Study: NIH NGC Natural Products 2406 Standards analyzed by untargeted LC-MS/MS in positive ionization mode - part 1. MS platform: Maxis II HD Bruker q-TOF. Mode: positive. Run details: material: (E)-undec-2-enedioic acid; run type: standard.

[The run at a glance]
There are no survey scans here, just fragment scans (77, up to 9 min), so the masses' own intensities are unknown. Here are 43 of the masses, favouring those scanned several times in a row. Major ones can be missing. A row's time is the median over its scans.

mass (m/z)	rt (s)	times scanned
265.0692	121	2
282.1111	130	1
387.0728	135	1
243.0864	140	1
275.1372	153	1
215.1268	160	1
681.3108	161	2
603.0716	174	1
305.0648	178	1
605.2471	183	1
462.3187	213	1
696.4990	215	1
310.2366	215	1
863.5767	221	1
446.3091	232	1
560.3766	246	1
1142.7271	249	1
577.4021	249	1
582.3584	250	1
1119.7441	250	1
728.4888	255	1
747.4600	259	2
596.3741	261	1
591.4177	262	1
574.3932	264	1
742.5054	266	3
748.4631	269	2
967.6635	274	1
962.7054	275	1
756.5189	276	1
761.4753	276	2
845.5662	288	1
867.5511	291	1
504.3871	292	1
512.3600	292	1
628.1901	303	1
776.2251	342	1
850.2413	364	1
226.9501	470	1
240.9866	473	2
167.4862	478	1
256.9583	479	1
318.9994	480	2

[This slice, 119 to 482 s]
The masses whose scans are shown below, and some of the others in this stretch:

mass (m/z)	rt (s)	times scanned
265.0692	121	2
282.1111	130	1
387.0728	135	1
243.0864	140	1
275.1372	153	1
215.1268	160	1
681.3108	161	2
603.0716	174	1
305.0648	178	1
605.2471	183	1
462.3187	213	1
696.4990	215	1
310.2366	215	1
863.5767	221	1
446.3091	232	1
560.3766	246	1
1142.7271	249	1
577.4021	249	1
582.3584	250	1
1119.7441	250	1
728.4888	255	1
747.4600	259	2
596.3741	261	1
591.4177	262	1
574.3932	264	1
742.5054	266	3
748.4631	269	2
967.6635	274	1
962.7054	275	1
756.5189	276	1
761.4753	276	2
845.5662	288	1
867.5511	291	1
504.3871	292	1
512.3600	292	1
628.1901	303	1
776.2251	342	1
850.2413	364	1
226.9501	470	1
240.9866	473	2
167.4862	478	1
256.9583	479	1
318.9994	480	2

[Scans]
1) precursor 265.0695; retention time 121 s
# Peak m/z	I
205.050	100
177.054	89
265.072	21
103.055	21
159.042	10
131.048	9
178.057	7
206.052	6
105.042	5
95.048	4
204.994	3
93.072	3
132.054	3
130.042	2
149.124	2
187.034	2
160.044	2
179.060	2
C13H13O6+; most likely C13H12O6 as [M+H]+. No structure assigned.
Ranked candidates for C13H12O6 [M+H]+: 0.10 Penialidin F, CC1(O)Cc2oc3cc(O)c(O)cc3c(=O)c2CO1; 0.90 other
Assigned peaks: m/z 265.072 C13H13O6+ precursor; m/z 205.050 C11H9O4+; m/z 177.054 C10H9O3+; m/z 131.048 C9H7O+; m/z 103.055 C8H7+

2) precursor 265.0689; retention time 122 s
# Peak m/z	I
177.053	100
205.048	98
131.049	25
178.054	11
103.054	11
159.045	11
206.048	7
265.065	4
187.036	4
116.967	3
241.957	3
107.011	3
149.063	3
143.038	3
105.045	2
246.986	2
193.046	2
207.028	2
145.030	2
C13H13O6+; most likely C13H12O6 as [M+H]+. No structure assigned.
Ranked candidates for C13H12O6 [M+H]+: 0.10 Penialidin F, CC1(O)Cc2oc3cc(O)c(O)cc3c(=O)c2CO1; 0.90 other
Assigned peaks: m/z 205.048 C11H9O4+; m/z 177.053 C10H9O3+; m/z 159.045 C10H7O2+; m/z 131.049 C9H7O+; m/z 103.054 C8H7+

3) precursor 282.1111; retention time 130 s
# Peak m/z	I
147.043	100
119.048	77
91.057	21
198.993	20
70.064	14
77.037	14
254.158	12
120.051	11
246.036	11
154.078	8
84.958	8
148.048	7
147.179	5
C17H16NO3+; most likely C17H15NO3 as [M+H]+. No structure assigned.
Ranked candidates for C17H15NO3 [M+H]+: 0.12 O=C(C=Cc1ccc(O)cc1)NC=Cc1ccc(O)cc1; 0.05 N-[4-[3-(4-hydroxyphenyl)prop-2-enoyl]phenyl]acetamide, CC(=O)Nc1ccc(C(=O)C=Cc2ccc(O)cc2)cc1; 0.83 other
Assigned peaks: m/z 147.043 C9H7O2+; m/z 119.048 C8H7O+; m/z 77.037 C6H5+; m/z 70.064 C4H8N+

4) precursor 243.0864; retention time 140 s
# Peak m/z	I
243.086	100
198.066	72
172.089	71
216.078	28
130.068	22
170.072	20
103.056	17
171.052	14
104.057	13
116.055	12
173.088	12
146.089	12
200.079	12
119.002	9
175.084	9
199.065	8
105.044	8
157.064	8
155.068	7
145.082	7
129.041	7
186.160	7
[M+H]+ of C12H10N4O2, probably lumichrome, Cc1cc2nc3[nH]c(=O)[nH]c(=O)c3nc2cc1C.

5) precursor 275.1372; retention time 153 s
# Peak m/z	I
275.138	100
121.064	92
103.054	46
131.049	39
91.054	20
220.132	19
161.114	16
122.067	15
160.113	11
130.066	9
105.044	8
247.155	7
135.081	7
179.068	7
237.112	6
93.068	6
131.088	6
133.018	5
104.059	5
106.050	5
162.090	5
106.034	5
The ion is C15H19N2O3+.
Assigned peaks: m/z 275.138 C15H19N2O3+ precursor; m/z 220.132 C13H18NO2+; m/z 162.090 C10H12NO+; m/z 160.113 C11H14N+; m/z 135.081 C9H11O+; m/z 131.049 C9H7O+; m/z 130.066 C9H8N+; m/z 121.064 C8H9O+; m/z 106.050 C3H8NO3+; m/z 105.044 C6H5N2+; m/z 103.054 C8H7+; m/z 93.068 C7H9+; m/z 91.054 C7H7+

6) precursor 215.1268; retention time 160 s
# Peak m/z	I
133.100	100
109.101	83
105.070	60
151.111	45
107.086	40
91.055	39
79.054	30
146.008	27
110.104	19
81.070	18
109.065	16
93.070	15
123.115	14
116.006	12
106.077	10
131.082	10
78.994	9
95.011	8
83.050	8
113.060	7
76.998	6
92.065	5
C11H19O4+; most likely C11H18O4 as [M+H]+. No structure assigned.
Assigned peaks: m/z 151.111 C10H15O+; m/z 133.100 C10H13+; m/z 123.115 C9H15+; m/z 113.060 C6H9O2+; m/z 109.101 C8H13+; m/z 109.065 C7H9O+; m/z 107.086 C8H11+; m/z 105.070 C8H9+; m/z 95.011 C5H3O2+; m/z 93.070 C7H9+; m/z 91.055 C7H7+; m/z 83.050 C5H7O+; m/z 81.070 C6H9+; m/z 79.054 C6H7+

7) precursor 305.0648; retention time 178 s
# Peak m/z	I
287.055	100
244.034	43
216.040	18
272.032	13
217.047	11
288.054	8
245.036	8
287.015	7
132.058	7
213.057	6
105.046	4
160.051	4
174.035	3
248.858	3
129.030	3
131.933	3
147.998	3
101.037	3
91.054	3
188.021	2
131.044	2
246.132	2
C15H13O7+; most likely C15H12O7 as [M+H]+. No structure assigned.
Ranked candidates for C15H12O7 [M+H]+: 0.09 COc1cc2oc3c(c(=O)c2c(C(=O)O)c1O)COC(C)=C3; 0.05 Penialidin D, COc1c(O)cc2c(=O)c3c(oc2c1C(=O)O)C=C(C)OC3; 0.86 other
Assigned peaks: m/z 287.055 C15H11O6+; m/z 217.047 C12H9O4+

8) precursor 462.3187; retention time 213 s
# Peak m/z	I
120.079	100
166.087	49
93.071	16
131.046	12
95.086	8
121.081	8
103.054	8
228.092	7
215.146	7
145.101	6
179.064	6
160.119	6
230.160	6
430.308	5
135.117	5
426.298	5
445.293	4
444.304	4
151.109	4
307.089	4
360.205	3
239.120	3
C27H44NO5+; most likely C27H43NO5 as [M+H]+. No structure assigned.
Ranked candidates for C27H43NO5 [M+H]+: 0.17 O=C(O)CCCCCCCCCCCCCCCCC(=O)NC(Cc1ccccc1)C(=O)O (in silico); 0.83 other
Assigned peaks: m/z 445.293 C27H41O5+; m/z 426.298 C27H40NO3+; m/z 166.087 C9H12NO2+; m/z 145.101 C11H13+; m/z 135.117 C10H15+; m/z 120.079 C8H10N+; m/z 103.054 C8H7+; m/z 95.086 C7H11+; m/z 93.071 C7H9+

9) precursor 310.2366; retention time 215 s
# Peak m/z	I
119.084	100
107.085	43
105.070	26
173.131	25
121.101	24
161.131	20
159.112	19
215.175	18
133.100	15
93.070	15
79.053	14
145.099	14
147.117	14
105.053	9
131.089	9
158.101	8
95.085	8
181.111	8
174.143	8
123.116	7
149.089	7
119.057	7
Ion formula probably C18H32NO3+.
Assigned peaks: m/z 161.131 C12H17+; m/z 147.117 C11H15+; m/z 145.099 C11H13+; m/z 133.100 C10H13+; m/z 123.116 C9H15+; m/z 121.101 C9H13+; m/z 119.084 C9H11+; m/z 107.085 C8H11+; m/z 105.070 C8H9+; m/z 105.053 C4H9O3+; m/z 95.085 C7H11+; m/z 93.070 C7H9+; m/z 79.053 C6H7+

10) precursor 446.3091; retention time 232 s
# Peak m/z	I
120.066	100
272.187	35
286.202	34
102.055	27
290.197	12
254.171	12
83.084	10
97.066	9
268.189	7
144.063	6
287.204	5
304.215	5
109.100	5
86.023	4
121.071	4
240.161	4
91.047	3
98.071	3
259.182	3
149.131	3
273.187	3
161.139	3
C23H44NO7+; most likely C23H43NO7 as [M+H]+. No structure assigned.
Assigned peaks: m/z 304.215 C15H30NO5+; m/z 290.197 C14H28NO5+; m/z 286.202 C15H28NO4+; m/z 272.187 C14H26NO4+; m/z 268.189 C15H26NO3+; m/z 120.066 C4H10NO3+; m/z 109.100 C8H13+; m/z 102.055 C4H8NO2+; m/z 97.066 C6H9O+; m/z 86.023 C3H4NO2+; m/z 83.084 C6H11+

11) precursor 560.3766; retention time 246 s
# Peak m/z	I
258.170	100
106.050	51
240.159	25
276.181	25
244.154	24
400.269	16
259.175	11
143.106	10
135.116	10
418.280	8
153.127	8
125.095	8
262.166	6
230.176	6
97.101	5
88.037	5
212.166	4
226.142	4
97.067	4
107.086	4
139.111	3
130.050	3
[M+H]+ of C29H53NO9, probably CC(C)CCCCC(CC(=O)NC(CO)C(=O)O)OC(=O)CC(CCC(C)C)OC(=O)CC(O)CCC(C)C. Likely class: Carboxylic acids and derivatives.
Ranked candidates for C29H53NO9 [M+H]+: 0.88 CC(C)CCCCC(CC(=O)NC(CO)C(=O)O)OC(=O)CC(CCC(C)C)OC(=O)CC(O)CCC(C)C; 0.12 other
Assigned peaks: m/z 418.280 C21H40NO7+ (*OC(CCC(C)C)CC(=O)OC(CCCCC(C)C)CC(=O)NC(CO)C(=O)O); m/z 400.269 C21H38NO6+ (*C(CCC(C)C)CC(=O)OC(CCCCC(C)C)CC(=O)NC(CO)C(=O)O); m/z 276.181 C13H26NO5+ (*OC(CCCCC(C)C)CC(=O)NC(CO)C(=O)O); m/z 262.166 C12H24NO5+; m/z 258.170 C13H24NO4+ (*C(CCCCC(C)C)CC(=O)NC(CO)C(=O)O); m/z 244.154 C12H22NO4+; m/z 240.159 C13H22NO3+; m/z 230.176 C12H24NO3+; m/z 226.142 C12H20NO3+; m/z 212.166 C12H22NO2+; m/z 153.127 C10H17O+; m/z 143.106 C8H15O2+ (*C(=O)CC(O)CCC(C)C); m/z 135.116 C10H15+; m/z 125.095 C8H13O+; m/z 106.050 C3H8NO3+; m/z 97.101 C7H13+; m/z 97.067 C6H9O+; m/z 88.037 C3H6NO2+

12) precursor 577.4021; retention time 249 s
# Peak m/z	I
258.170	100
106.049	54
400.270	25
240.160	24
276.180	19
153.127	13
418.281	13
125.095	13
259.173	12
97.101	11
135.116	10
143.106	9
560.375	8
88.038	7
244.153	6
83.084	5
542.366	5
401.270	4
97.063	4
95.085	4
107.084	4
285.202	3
Appears at about the same time as scan 11, and together they fit one molecule, C29H53NO9, as [M+H]+ there and [M+NH4]+ here. C29H53NO9, seen as [M+NH4]+; assigned to CC(C)CCCCC(CC(=O)NC(CO)C(=O)O)OC(=O)CC(CCC(C)C)OC(=O)CC(O)CCC(C)C.
Ranked candidates for C29H53NO9 [M+NH4]+: 1.00 CC(C)CCCCC(CC(=O)NC(CO)C(=O)O)OC(=O)CC(CCC(C)C)OC(=O)CC(O)CCC(C)C; 0.00 other
Assigned peaks: m/z 560.375 C29H54NO9+; m/z 542.366 C29H52NO8+; m/z 418.281 C21H40NO7+ (*OC(CCC(C)C)CC(=O)OC(CCCCC(C)C)CC(=O)NC(CO)C(=O)O); m/z 400.270 C21H38NO6+ (*C(CCC(C)C)CC(=O)OC(CCCCC(C)C)CC(=O)NC(CO)C(=O)O); m/z 276.180 C13H26NO5+ (*OC(CCCCC(C)C)CC(=O)NC(CO)C(=O)O); m/z 258.170 C13H24NO4+ (*C(CCCCC(C)C)CC(=O)NC(CO)C(=O)O); m/z 244.153 C12H22NO4+; m/z 240.160 C13H22NO3+; m/z 153.127 C10H17O+; m/z 143.106 C8H15O2+ (*C(=O)CC(O)CCC(C)C); m/z 135.116 C10H15+; m/z 125.095 C8H13O+; m/z 106.049 C3H8NO3+; m/z 97.101 C7H13+; m/z 97.063 C6H9O+; m/z 88.038 C3H6NO2+; m/z 83.084 C6H11+

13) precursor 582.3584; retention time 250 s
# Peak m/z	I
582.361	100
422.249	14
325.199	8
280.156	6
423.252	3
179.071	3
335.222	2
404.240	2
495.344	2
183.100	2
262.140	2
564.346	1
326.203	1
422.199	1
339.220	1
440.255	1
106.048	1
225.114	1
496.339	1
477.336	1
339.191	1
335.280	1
Appears at about the same time as scan 11, and the two masses fit one molecule, C29H53NO9, as [M+H]+ there and [M+Na]+ here. C29H53NO9, seen as [M+Na]+; assigned to CC(C)CCCCC(CC(=O)NC(CO)C(=O)O)OC(=O)CC(CCC(C)C)OC(=O)CC(O)CCC(C)C. Likely class: Carboxylic acids and derivatives.
Ranked candidates for C29H53NO9 [M+Na]+: 0.91 CC(C)CCCCC(CC(=O)NC(CO)C(=O)O)OC(=O)CC(CCC(C)C)OC(=O)CC(O)CCC(C)C; 0.09 other
Assigned peaks: m/z 582.361 C29H53NNaO9+ precursor; m/z 564.346 C29H51NNaO8+; m/z 422.249 C21H37NNaO6+; m/z 404.240 C21H35NNaO5+; m/z 339.220 C19H31O5+; m/z 335.280 C18H39O5+; m/z 280.156 C15H22NO4+; m/z 262.140 C13H21NNaO3+; m/z 225.114 C12H17O4+; m/z 179.071 C10H11O3+

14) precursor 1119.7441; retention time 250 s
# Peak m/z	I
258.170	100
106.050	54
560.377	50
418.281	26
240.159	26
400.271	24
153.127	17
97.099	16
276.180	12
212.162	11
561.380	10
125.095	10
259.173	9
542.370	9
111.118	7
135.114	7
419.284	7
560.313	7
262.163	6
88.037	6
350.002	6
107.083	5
Elutes with scan 11, and the two masses fit one molecule, C29H53NO9, as [M+H]+ there and [2M+H]+ here. [2M+H]+ of C29H53NO9, probably CC(C)CCCCC(CC(=O)NC(CO)C(=O)O)OC(=O)CC(CCC(C)C)OC(=O)CC(O)CCC(C)C. This ion alone may not settle the call.
Assigned peaks: m/z 418.281 C21H40NO7+ (*OC(CCC(C)C)CC(=O)OC(CCCCC(C)C)CC(=O)NC(CO)C(=O)O); m/z 400.271 C21H38NO6+ (*C(CCC(C)C)CC(=O)OC(CCCCC(C)C)CC(=O)NC(CO)C(=O)O); m/z 276.180 C13H26NO5+ (*OC(CCCCC(C)C)CC(=O)NC(CO)C(=O)O); m/z 262.163 C12H24NO5+; m/z 258.170 C13H24NO4+ (*C(CCCCC(C)C)CC(=O)NC(CO)C(=O)O); m/z 240.159 C13H22NO3+; m/z 212.162 C12H22NO2+; m/z 153.127 C10H17O+; m/z 135.114 C5H15N2O2+; m/z 125.095 C8H13O+; m/z 111.118 C8H15+; m/z 106.050 C3H8NO3+; m/z 88.037 C3H6NO2+

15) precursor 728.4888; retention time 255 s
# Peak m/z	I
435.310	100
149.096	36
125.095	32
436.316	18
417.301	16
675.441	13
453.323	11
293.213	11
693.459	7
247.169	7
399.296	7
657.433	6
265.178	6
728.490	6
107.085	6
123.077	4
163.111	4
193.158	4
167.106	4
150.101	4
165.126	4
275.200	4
C39H70NO11+; most likely C39H66O11 as [M+NH4]+. No structure assigned.
Ranked candidates for C39H66O11 [M+NH4]+: 0.16 O-Demethylabierixin, CC(=CC(C)C(=O)O)CCC(O)CC1CC(O)C(C)C2(O1)OC(C)(C1CCC(C)(C3OC(C4OC(O)(CO)C(C)CC4C)CC3C)O1)CC2C; 0.05 CC1CC(C)C(O)(CO)OC1C1CC(C)C(C2(C)CCC(C3(C)CC(C)C4(OC(CC5CCC(C)C(C(C)C(=O)O)O5)CC(O)C4C)O3)O2)O1 (in silico); 0.79 other
Assigned peaks: m/z 728.490 C39H70NO11+ precursor; m/z 693.459 C39H65O10+; m/z 675.441 C39H63O9+; m/z 657.433 C39H61O8+; m/z 453.323 C26H45O6+; m/z 435.310 C26H43O5+; m/z 417.301 C26H41O4+; m/z 293.213 C18H29O3+; m/z 265.178 C16H25O3+; m/z 247.169 C16H23O2+; m/z 193.158 C13H21O+; m/z 167.106 C10H15O2+; m/z 163.111 C11H15O+; m/z 149.096 C10H13O+; m/z 125.095 C8H13O+; m/z 107.085 C8H11+

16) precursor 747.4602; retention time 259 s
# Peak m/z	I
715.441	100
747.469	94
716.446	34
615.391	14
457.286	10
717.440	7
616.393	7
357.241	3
Tentatively Nigericin, COC1CC(CC2CCC(C)C(C(C)C(=O)O)O2)OC2(OC(C)(C3CCC(C)(C4OC(C5OC(O)(CO)C(C)CC5C)CC4C)O3)CC2C)C1C or a related isomer (C40H68O11, [M+Na]+). This ion alone may not settle the call.
Assigned peaks: m/z 747.469 C40H68NaO11+ precursor; m/z 715.441 C39H64NaO10+; m/z 615.391 C34H56NaO8+

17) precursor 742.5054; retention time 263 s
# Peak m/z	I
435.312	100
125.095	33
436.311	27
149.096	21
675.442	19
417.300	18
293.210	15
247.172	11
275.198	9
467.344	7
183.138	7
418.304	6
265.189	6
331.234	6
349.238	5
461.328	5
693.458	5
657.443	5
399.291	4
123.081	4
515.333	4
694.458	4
Likely Nigericin, COC1CC(CC2CCC(C)C(C(C)C(=O)O)O2)OC2(OC(C)(C3CCC(C)(C4OC(C5OC(O)(CO)C(C)CC5C)CC4C)O3)CC2C)C1C or a close isomer (C40H68O11, [M+NH4]+).
Ranked candidates for C40H68O11 [M+NH4]+: 0.13 Nigericin, COC1CC(CC2CCC(C)C(C(C)C(=O)O)O2)OC2(OC(C)(C3CCC(C)(C4OC(C5OC(O)(CO)C(C)CC5C)CC4C)O3)CC2C)C1C; 0.04 Abierixin, COC1CC(CC(O)CCC(C)C=C(C)C(=O)O)OC2(OC(C)(C3CCC(C)(C4OC(C5OC(O)(CO)C(C)CC5C)CC4C)O3)CC2C)C1C; 0.83 other
Assigned peaks: m/z 693.458 C39H65O10+; m/z 675.442 C39H63O9+; m/z 461.328 C28H45O5+; m/z 435.312 C26H43O5+; m/z 417.300 C26H41O4+; m/z 399.291 C26H39O3+; m/z 349.238 C21H33O4+; m/z 293.210 C18H29O3+; m/z 275.198 C18H27O2+; m/z 247.172 C16H23O2+; m/z 183.138 C11H19O2+; m/z 149.096 C10H13O+; m/z 125.095 C8H13O+

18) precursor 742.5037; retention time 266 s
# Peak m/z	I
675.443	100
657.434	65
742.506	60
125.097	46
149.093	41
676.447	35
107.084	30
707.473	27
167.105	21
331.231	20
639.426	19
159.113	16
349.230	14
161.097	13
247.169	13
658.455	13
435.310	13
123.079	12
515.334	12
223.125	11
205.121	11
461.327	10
Ion formula probably C40H72NO11+.
Assigned peaks: m/z 742.506 C40H72NO11+ precursor; m/z 707.473 C40H67O10+; m/z 675.443 C39H63O9+; m/z 658.455 C35H64NO10+; m/z 657.434 C39H61O8+; m/z 639.426 C39H59O7+; m/z 461.327 C28H45O5+; m/z 435.310 C26H43O5+; m/z 247.169 C16H23O2+; m/z 205.121 C13H17O2+; m/z 161.097 C11H13O+; m/z 125.097 C8H13O+; m/z 123.079 C8H11O+; m/z 107.084 C8H11+

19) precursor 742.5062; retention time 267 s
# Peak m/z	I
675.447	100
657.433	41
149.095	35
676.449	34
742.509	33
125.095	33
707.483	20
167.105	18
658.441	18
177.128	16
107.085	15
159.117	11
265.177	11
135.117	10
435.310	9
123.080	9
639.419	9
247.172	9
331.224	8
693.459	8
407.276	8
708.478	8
Ion formula probably C40H72NO11+. A better scan would help confirm this.
Assigned peaks: m/z 742.509 C40H72NO11+ precursor; m/z 693.459 C39H65O10+; m/z 675.447 C39H63O9+; m/z 657.433 C39H61O8+; m/z 639.419 C39H59O7+; m/z 435.310 C26H43O5+; m/z 331.224 C21H31O3+; m/z 265.177 C16H25O3+; m/z 247.172 C16H23O2+; m/z 177.128 C12H17O+; m/z 167.105 C10H15O2+; m/z 159.117 C12H15+; m/z 149.095 C10H13O+; m/z 135.117 C10H15+; m/z 125.095 C8H13O+; m/z 123.080 C8H11O+; m/z 107.085 C8H11+

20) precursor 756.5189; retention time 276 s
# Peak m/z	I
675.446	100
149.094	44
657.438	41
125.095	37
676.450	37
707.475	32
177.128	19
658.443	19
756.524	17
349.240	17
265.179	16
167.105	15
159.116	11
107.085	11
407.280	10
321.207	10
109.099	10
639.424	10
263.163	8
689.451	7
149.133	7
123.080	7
Ion formula probably C41H74NO11+. This ion alone may not settle the call.
Assigned peaks: m/z 756.524 C41H74NO11+ precursor; m/z 707.475 C40H67O10+; m/z 675.446 C39H63O9+; m/z 657.438 C39H61O8+; m/z 639.424 C39H59O7+; m/z 407.280 C24H39O5+; m/z 349.240 C21H33O4+; m/z 321.207 C19H29O4+; m/z 265.179 C16H25O3+; m/z 263.163 C16H23O3+; m/z 177.128 C12H17O+; m/z 159.116 C12H15+; m/z 149.133 C11H17+; m/z 149.094 C10H13O+; m/z 125.095 C8H13O+; m/z 123.080 C8H11O+; m/z 107.085 C8H11+

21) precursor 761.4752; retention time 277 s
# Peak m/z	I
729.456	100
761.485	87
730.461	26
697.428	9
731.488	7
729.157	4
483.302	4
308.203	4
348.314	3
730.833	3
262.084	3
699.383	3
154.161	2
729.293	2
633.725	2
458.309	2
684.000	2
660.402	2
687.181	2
Ion formula probably C41H70NaO11+.
Assigned peaks: m/z 761.485 C41H70NaO11+ precursor; m/z 729.456 C40H66NaO10+

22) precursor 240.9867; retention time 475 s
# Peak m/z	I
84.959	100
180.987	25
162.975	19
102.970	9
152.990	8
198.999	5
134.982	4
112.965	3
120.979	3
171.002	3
Likely inorganic or metal-containing ion.

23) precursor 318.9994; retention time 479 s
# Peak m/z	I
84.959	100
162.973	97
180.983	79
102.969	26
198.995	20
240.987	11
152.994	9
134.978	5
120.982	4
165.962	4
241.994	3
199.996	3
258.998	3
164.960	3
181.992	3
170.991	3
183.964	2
Likely inorganic or metal-containing ion.

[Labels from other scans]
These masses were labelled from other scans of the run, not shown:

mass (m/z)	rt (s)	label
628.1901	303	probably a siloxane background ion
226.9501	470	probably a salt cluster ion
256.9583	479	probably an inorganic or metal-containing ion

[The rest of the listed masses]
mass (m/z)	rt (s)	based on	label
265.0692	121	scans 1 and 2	probably C13H12O6 [M+H]+
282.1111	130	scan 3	probably C17H15NO3 [M+H]+
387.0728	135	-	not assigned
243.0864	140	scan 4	likely lumichrome, C12H10N4O2 [M+H]+
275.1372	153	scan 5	C15H19N2O3+
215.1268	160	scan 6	probably C11H18O4 [M+H]+
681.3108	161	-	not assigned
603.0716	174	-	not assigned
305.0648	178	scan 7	probably C15H12O7 [M+H]+
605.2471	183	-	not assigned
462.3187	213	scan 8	probably C27H43NO5 [M+H]+
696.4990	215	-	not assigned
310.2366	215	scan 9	tentatively C18H32NO3+
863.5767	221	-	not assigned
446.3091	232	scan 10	probably C23H43NO7 [M+H]+
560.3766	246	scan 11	likely CC(C)CCCCC(CC(=O)NC(CO)C(=O)O)OC(=O)CC(CCC(C)C)OC(=O)CC(O)CCC(C)C, C29H53NO9 [M+H]+
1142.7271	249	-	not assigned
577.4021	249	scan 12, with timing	probably [M+NH4]+ of the molecule that gives 560.3766 (C29H53NO9)
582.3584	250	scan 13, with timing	probably [M+Na]+ of the molecule that gives 560.3766 (C29H53NO9)
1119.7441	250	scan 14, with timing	probably [2M+H]+ of the molecule that gives 560.3766 (C29H53NO9)
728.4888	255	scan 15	probably C39H66O11 [M+NH4]+
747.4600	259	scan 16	tentatively Nigericin or an isomer, C40H68O11 [M+Na]+
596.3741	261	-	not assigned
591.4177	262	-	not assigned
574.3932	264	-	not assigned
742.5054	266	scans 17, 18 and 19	likely Nigericin or an isomer, C40H68O11 [M+NH4]+
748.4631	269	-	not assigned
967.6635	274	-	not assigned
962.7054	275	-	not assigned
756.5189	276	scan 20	tentatively C41H74NO11+
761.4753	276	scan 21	tentatively C41H70NaO11+
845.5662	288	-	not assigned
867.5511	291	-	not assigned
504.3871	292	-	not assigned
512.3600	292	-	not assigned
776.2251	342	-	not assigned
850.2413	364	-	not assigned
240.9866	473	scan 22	probably an inorganic or metal-containing ion
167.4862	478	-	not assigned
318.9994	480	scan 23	probably an inorganic or metal-containing ion

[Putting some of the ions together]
- At 246 s, 4 masses probably come from one molecule, likely CC(C)CCCCC(CC(=O)NC(CO)C(=O)O)OC(=O)CC(CCC(C)C)OC(=O)CC(O)CCC(C)C (C29H53NO9): 560.3766 [M+H]+, 582.3584 [M+Na]+, 577.4021 [M+NH4]+ and 1119.7441 [2M+H]+.